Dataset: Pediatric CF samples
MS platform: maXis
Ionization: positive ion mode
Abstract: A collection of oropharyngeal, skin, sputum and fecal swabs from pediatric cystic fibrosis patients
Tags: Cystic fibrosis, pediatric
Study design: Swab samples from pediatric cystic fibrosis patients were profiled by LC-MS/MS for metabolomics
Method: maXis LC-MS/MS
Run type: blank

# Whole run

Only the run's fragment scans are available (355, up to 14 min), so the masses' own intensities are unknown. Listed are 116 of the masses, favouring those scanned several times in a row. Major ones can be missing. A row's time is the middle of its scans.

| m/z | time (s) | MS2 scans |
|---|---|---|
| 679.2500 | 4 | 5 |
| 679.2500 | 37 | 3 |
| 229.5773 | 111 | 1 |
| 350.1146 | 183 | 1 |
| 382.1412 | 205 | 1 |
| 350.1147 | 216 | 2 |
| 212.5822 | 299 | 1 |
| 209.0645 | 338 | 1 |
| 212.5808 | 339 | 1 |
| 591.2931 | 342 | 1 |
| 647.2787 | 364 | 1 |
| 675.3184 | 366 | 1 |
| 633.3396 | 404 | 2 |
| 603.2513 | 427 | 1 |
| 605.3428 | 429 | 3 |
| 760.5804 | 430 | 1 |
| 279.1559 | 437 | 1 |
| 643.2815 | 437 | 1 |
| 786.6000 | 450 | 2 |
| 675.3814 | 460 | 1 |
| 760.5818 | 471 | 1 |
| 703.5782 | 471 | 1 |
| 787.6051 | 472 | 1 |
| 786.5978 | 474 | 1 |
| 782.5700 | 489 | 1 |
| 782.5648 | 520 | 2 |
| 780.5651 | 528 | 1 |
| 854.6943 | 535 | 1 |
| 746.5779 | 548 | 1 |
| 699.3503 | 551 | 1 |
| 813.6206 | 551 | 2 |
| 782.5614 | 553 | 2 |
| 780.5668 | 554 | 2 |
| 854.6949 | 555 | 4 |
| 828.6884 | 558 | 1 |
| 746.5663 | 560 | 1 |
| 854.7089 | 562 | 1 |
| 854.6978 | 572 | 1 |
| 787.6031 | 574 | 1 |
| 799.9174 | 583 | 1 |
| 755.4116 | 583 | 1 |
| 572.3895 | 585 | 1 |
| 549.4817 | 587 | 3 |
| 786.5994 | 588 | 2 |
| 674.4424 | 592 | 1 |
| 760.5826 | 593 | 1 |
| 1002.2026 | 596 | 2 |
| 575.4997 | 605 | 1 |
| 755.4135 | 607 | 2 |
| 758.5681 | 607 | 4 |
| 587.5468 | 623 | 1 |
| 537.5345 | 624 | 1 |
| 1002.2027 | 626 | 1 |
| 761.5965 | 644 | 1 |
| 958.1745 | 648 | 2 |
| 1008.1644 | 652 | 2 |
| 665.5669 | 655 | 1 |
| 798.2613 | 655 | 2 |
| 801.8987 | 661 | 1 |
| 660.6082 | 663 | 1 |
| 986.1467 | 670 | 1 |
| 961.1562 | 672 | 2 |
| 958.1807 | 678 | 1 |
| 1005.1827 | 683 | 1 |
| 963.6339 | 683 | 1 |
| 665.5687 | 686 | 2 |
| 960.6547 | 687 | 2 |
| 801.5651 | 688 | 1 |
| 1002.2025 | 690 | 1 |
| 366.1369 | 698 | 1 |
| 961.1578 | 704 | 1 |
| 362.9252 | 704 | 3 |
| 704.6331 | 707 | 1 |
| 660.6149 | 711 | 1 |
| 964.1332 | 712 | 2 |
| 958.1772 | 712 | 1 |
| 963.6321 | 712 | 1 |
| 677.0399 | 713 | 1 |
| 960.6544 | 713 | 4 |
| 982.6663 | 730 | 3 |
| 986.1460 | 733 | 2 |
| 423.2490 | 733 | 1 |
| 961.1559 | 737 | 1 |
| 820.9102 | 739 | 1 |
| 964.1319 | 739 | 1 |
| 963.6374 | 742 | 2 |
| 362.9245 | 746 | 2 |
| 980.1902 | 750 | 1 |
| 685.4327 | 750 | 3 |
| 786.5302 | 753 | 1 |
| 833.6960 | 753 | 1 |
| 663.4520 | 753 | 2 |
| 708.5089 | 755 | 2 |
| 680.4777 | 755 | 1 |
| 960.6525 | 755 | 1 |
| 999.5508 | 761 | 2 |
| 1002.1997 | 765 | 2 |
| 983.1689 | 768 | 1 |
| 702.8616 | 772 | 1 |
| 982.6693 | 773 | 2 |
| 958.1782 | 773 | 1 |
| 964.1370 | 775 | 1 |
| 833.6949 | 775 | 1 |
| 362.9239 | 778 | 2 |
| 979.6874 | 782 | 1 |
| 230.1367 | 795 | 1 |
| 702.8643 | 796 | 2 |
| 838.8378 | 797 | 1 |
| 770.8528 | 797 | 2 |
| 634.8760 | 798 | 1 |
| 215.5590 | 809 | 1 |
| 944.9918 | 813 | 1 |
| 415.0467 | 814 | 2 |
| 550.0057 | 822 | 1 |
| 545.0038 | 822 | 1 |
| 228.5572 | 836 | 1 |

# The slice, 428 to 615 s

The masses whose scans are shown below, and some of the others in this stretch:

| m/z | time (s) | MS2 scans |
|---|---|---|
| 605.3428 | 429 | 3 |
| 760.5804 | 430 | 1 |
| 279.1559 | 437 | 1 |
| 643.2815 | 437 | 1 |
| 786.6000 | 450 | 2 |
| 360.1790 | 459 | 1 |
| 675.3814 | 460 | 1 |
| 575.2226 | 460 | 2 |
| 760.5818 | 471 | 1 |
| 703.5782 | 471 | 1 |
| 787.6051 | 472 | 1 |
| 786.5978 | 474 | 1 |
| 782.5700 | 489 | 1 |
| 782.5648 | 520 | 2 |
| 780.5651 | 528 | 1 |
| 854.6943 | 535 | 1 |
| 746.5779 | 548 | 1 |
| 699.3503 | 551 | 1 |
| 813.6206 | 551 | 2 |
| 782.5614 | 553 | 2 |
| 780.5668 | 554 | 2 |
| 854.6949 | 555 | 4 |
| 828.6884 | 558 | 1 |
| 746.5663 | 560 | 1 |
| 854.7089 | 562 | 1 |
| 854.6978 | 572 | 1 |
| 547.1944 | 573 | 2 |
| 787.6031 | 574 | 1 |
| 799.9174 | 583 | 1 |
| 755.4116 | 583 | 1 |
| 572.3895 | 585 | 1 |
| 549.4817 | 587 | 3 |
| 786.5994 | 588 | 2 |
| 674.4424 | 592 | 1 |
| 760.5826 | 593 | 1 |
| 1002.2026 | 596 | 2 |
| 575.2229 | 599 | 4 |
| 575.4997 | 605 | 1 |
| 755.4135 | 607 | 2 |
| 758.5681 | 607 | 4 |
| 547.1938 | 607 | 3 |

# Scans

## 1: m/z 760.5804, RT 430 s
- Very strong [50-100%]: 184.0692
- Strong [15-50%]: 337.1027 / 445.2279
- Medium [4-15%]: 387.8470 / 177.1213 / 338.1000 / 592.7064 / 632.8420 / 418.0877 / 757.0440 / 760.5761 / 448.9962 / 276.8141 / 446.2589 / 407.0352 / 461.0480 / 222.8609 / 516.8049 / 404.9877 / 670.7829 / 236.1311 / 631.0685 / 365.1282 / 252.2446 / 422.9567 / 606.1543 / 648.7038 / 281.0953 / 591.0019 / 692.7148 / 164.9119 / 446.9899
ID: Best ion formula, uncertain: C42H83NO8P+.

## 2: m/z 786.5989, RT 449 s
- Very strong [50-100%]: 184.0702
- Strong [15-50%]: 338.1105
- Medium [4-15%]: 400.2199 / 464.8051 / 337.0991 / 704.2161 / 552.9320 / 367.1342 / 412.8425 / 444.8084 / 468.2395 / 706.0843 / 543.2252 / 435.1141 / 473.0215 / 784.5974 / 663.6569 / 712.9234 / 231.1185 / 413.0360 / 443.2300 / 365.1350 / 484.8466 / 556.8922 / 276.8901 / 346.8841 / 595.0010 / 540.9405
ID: Best ion formula, uncertain: C44H85NO8P+.

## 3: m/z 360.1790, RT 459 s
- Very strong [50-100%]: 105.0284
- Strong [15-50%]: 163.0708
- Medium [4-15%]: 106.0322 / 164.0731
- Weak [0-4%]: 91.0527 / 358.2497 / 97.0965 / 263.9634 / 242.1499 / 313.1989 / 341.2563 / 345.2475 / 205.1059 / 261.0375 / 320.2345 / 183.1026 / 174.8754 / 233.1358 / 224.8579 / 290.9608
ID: Best ion formula, uncertain: C20H26NO5+. This ion alone may not settle the call. Some main peaks are unassigned, so the spectrum may be mixed.

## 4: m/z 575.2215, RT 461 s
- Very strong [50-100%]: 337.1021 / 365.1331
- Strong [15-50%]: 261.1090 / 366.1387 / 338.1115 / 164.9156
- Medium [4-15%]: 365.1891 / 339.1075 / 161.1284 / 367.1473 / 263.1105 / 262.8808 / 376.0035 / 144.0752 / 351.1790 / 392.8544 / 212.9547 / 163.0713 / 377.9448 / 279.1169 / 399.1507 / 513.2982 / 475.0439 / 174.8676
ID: Likely formula C31H36O9 ([M+Na]+, ion C31H36NaO9+). Confidence 0.76.
Peak formulas, by exact mass:
- 365.1891 C27H25O+
- 365.1331 C20H22NaO5+
- 351.1790 C19H27O6+
- 338.1115 C18H19NaO5+•
- 279.1169 C22H15+
- 261.1090 C13H18NaO4+

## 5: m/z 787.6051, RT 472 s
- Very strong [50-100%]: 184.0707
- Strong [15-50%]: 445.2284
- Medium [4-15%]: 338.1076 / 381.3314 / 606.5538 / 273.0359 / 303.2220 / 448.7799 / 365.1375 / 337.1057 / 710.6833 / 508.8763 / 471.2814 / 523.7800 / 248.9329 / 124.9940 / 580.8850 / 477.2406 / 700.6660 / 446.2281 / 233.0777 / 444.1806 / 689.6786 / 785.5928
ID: Best ion formula, uncertain: C44H85NO8P+. What was isolated is the M+1 isotope of that ion.

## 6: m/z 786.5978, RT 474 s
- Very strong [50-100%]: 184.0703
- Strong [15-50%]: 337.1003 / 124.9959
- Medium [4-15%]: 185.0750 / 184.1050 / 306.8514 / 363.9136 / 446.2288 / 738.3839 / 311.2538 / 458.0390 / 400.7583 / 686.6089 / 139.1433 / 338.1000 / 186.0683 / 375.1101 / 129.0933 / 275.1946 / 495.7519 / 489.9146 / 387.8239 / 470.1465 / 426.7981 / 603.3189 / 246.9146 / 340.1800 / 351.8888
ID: Composition C44H85NO8P+; not identified further.

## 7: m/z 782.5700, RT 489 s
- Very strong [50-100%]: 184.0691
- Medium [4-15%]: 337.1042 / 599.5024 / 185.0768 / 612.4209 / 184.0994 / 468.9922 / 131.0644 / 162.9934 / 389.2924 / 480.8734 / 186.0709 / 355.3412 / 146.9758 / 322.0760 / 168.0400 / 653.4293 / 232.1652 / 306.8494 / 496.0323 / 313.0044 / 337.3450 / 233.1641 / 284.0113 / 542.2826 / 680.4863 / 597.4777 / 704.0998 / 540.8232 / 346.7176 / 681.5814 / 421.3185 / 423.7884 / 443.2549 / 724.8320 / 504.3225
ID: Best ion formula, uncertain: C44H81NO8P+.

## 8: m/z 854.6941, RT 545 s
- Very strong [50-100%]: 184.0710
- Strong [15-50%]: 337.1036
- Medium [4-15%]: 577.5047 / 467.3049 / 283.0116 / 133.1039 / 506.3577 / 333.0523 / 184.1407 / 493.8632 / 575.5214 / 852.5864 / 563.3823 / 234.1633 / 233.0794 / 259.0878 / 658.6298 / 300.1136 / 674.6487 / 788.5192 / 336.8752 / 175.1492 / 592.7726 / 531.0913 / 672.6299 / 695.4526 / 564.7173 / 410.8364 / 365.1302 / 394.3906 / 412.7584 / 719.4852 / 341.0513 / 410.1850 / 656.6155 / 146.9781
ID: Best ion formula, uncertain: C50H97NO7P+. A better scan would help confirm this.

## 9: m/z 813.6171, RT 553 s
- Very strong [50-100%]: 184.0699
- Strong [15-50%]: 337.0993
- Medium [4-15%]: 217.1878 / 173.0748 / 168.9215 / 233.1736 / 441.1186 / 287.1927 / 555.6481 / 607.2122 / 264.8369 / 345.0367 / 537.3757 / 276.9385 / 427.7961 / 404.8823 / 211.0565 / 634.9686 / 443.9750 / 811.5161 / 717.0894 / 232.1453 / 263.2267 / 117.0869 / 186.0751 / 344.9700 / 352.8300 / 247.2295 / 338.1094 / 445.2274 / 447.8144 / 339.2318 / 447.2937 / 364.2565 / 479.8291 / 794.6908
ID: Best ion formula, uncertain: C46H87NO8P+. What was isolated is the M+1 isotope of that ion.

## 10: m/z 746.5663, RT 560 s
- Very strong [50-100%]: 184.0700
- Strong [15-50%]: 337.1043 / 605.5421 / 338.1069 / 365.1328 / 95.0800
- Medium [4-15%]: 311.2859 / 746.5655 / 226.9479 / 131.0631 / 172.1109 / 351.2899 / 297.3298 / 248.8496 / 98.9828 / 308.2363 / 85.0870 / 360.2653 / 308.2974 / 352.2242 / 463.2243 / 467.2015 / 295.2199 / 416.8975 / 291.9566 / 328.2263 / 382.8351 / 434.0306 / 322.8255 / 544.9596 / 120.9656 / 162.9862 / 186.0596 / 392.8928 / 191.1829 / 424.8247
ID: Best ion formula, uncertain: C41H81NO8P+.

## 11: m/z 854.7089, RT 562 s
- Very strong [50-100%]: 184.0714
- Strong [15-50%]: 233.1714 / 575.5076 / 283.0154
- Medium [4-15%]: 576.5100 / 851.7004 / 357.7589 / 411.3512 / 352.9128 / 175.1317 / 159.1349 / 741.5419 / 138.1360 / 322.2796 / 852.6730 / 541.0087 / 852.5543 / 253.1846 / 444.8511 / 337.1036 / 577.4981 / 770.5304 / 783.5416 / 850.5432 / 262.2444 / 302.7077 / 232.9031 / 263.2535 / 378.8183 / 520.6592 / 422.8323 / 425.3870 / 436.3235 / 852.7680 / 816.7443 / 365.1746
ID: Best ion formula, uncertain: C49H97N3O6P+. This ion alone may not settle the call. Confidence 0.54.
Peak formulas, by exact mass:
- 425.3870 C29H49N2+
- 184.0714 C7H10N3O3+
- 175.1317 C9H19O3+

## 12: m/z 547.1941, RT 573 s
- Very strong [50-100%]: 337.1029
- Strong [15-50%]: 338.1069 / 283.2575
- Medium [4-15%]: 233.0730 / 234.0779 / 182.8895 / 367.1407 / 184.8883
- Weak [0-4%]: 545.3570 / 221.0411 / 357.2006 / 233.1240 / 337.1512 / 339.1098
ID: Formula candidates: C23H35N2O11S+ 0.08. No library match.

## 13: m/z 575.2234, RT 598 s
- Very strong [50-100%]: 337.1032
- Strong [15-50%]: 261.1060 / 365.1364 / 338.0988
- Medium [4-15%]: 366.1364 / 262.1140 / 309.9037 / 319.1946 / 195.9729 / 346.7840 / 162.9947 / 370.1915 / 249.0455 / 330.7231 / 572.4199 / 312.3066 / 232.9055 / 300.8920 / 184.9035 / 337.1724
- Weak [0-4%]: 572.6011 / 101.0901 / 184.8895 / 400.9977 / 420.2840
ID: Likely formula C31H36O9 ([M+Na]+, ion C31H36NaO9+). A better scan would help confirm this. Confidence 0.74.
Peak formulas, by exact mass:
- 338.0988 C16H18O8+•

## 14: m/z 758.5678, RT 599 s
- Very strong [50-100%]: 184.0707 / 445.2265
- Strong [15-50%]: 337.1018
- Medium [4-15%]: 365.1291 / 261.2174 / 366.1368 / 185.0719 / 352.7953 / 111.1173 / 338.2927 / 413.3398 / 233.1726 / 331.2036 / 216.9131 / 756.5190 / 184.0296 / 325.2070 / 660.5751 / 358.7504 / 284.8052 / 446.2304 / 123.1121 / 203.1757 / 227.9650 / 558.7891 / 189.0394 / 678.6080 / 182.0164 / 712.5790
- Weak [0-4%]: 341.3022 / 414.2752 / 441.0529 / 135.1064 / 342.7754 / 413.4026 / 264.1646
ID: Composition C42H81NO8P+; not identified further.

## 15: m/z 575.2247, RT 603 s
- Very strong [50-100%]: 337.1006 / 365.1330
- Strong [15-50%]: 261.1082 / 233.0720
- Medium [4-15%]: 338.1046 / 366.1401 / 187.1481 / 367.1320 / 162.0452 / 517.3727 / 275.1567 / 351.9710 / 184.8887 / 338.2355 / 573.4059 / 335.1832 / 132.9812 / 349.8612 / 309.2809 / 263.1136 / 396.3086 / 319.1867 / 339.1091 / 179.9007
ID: Best ion formula, uncertain: C31H36NaO9+. A better scan would help confirm this.

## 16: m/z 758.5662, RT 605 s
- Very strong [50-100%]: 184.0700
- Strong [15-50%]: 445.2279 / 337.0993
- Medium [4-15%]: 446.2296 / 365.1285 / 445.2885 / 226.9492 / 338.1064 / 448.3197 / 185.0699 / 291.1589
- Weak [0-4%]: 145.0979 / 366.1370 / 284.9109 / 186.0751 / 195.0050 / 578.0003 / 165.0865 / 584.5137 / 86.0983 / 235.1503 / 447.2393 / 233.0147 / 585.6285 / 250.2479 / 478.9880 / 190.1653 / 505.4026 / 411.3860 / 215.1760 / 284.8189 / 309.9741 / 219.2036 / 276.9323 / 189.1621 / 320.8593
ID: Composition C42H81NO8P+; not identified further.

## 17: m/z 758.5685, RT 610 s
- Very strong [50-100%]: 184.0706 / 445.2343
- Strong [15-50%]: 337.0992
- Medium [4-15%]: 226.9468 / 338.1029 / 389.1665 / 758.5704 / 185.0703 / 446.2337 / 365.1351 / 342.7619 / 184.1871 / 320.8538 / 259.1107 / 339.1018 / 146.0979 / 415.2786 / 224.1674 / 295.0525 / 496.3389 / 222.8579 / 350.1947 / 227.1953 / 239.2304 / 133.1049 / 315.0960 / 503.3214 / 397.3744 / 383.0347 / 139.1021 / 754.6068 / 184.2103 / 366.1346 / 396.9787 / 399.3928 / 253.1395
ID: Composition C42H81NO8P+; not identified further.

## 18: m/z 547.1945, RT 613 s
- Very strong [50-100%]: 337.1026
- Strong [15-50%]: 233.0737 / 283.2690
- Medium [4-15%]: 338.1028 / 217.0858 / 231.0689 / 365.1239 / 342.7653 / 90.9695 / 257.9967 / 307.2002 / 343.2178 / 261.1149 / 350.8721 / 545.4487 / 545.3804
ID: Formula candidates: C23H35N2O11S+ 0.15. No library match.

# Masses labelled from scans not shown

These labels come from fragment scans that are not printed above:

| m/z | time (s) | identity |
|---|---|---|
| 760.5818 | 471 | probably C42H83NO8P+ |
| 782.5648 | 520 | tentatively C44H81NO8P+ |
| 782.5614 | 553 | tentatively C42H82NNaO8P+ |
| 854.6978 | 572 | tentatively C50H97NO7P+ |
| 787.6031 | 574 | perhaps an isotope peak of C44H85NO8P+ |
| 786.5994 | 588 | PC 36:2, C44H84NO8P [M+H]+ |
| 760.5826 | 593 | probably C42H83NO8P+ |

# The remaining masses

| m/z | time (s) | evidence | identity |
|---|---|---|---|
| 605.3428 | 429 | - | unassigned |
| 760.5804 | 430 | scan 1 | tentatively C42H83NO8P+ |
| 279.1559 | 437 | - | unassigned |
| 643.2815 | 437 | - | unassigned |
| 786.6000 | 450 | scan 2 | tentatively C44H85NO8P+ |
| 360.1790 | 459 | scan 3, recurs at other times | tentatively C20H26NO5+ (the spectrum may be mixed) (perhaps background, or a peak's tail) |
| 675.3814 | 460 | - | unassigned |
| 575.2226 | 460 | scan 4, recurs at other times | probably C31H36O9 [M+Na]+ (perhaps background, or a peak's tail) |
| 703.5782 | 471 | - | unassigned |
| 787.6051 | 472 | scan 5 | perhaps an isotope peak of C44H85NO8P+ |
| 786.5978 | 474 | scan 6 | probably C44H85NO8P+ |
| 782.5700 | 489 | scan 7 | tentatively C44H81NO8P+ |
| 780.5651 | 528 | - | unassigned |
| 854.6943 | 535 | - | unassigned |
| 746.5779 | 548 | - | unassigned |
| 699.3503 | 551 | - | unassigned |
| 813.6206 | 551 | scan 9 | perhaps an isotope peak of C46H87NO8P+ |
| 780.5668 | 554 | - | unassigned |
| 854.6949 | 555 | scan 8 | tentatively C50H97NO7P+ |
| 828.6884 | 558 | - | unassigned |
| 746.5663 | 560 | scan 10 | tentatively C41H81NO8P+ |
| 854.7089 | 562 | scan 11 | tentatively C49H97N3O6P+ |
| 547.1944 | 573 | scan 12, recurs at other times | unassigned (perhaps background, or a peak's tail) |
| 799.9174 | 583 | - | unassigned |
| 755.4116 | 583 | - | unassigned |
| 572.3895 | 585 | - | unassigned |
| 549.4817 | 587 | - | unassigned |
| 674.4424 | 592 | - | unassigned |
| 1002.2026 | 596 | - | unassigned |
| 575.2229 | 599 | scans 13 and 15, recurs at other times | probably C31H36O9 [M+Na]+ (perhaps background, or a peak's tail) |
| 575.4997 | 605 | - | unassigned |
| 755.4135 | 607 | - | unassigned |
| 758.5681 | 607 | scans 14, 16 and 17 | probably C42H81NO8P+ |
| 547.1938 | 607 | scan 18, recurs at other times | unassigned (perhaps background, or a peak's tail) |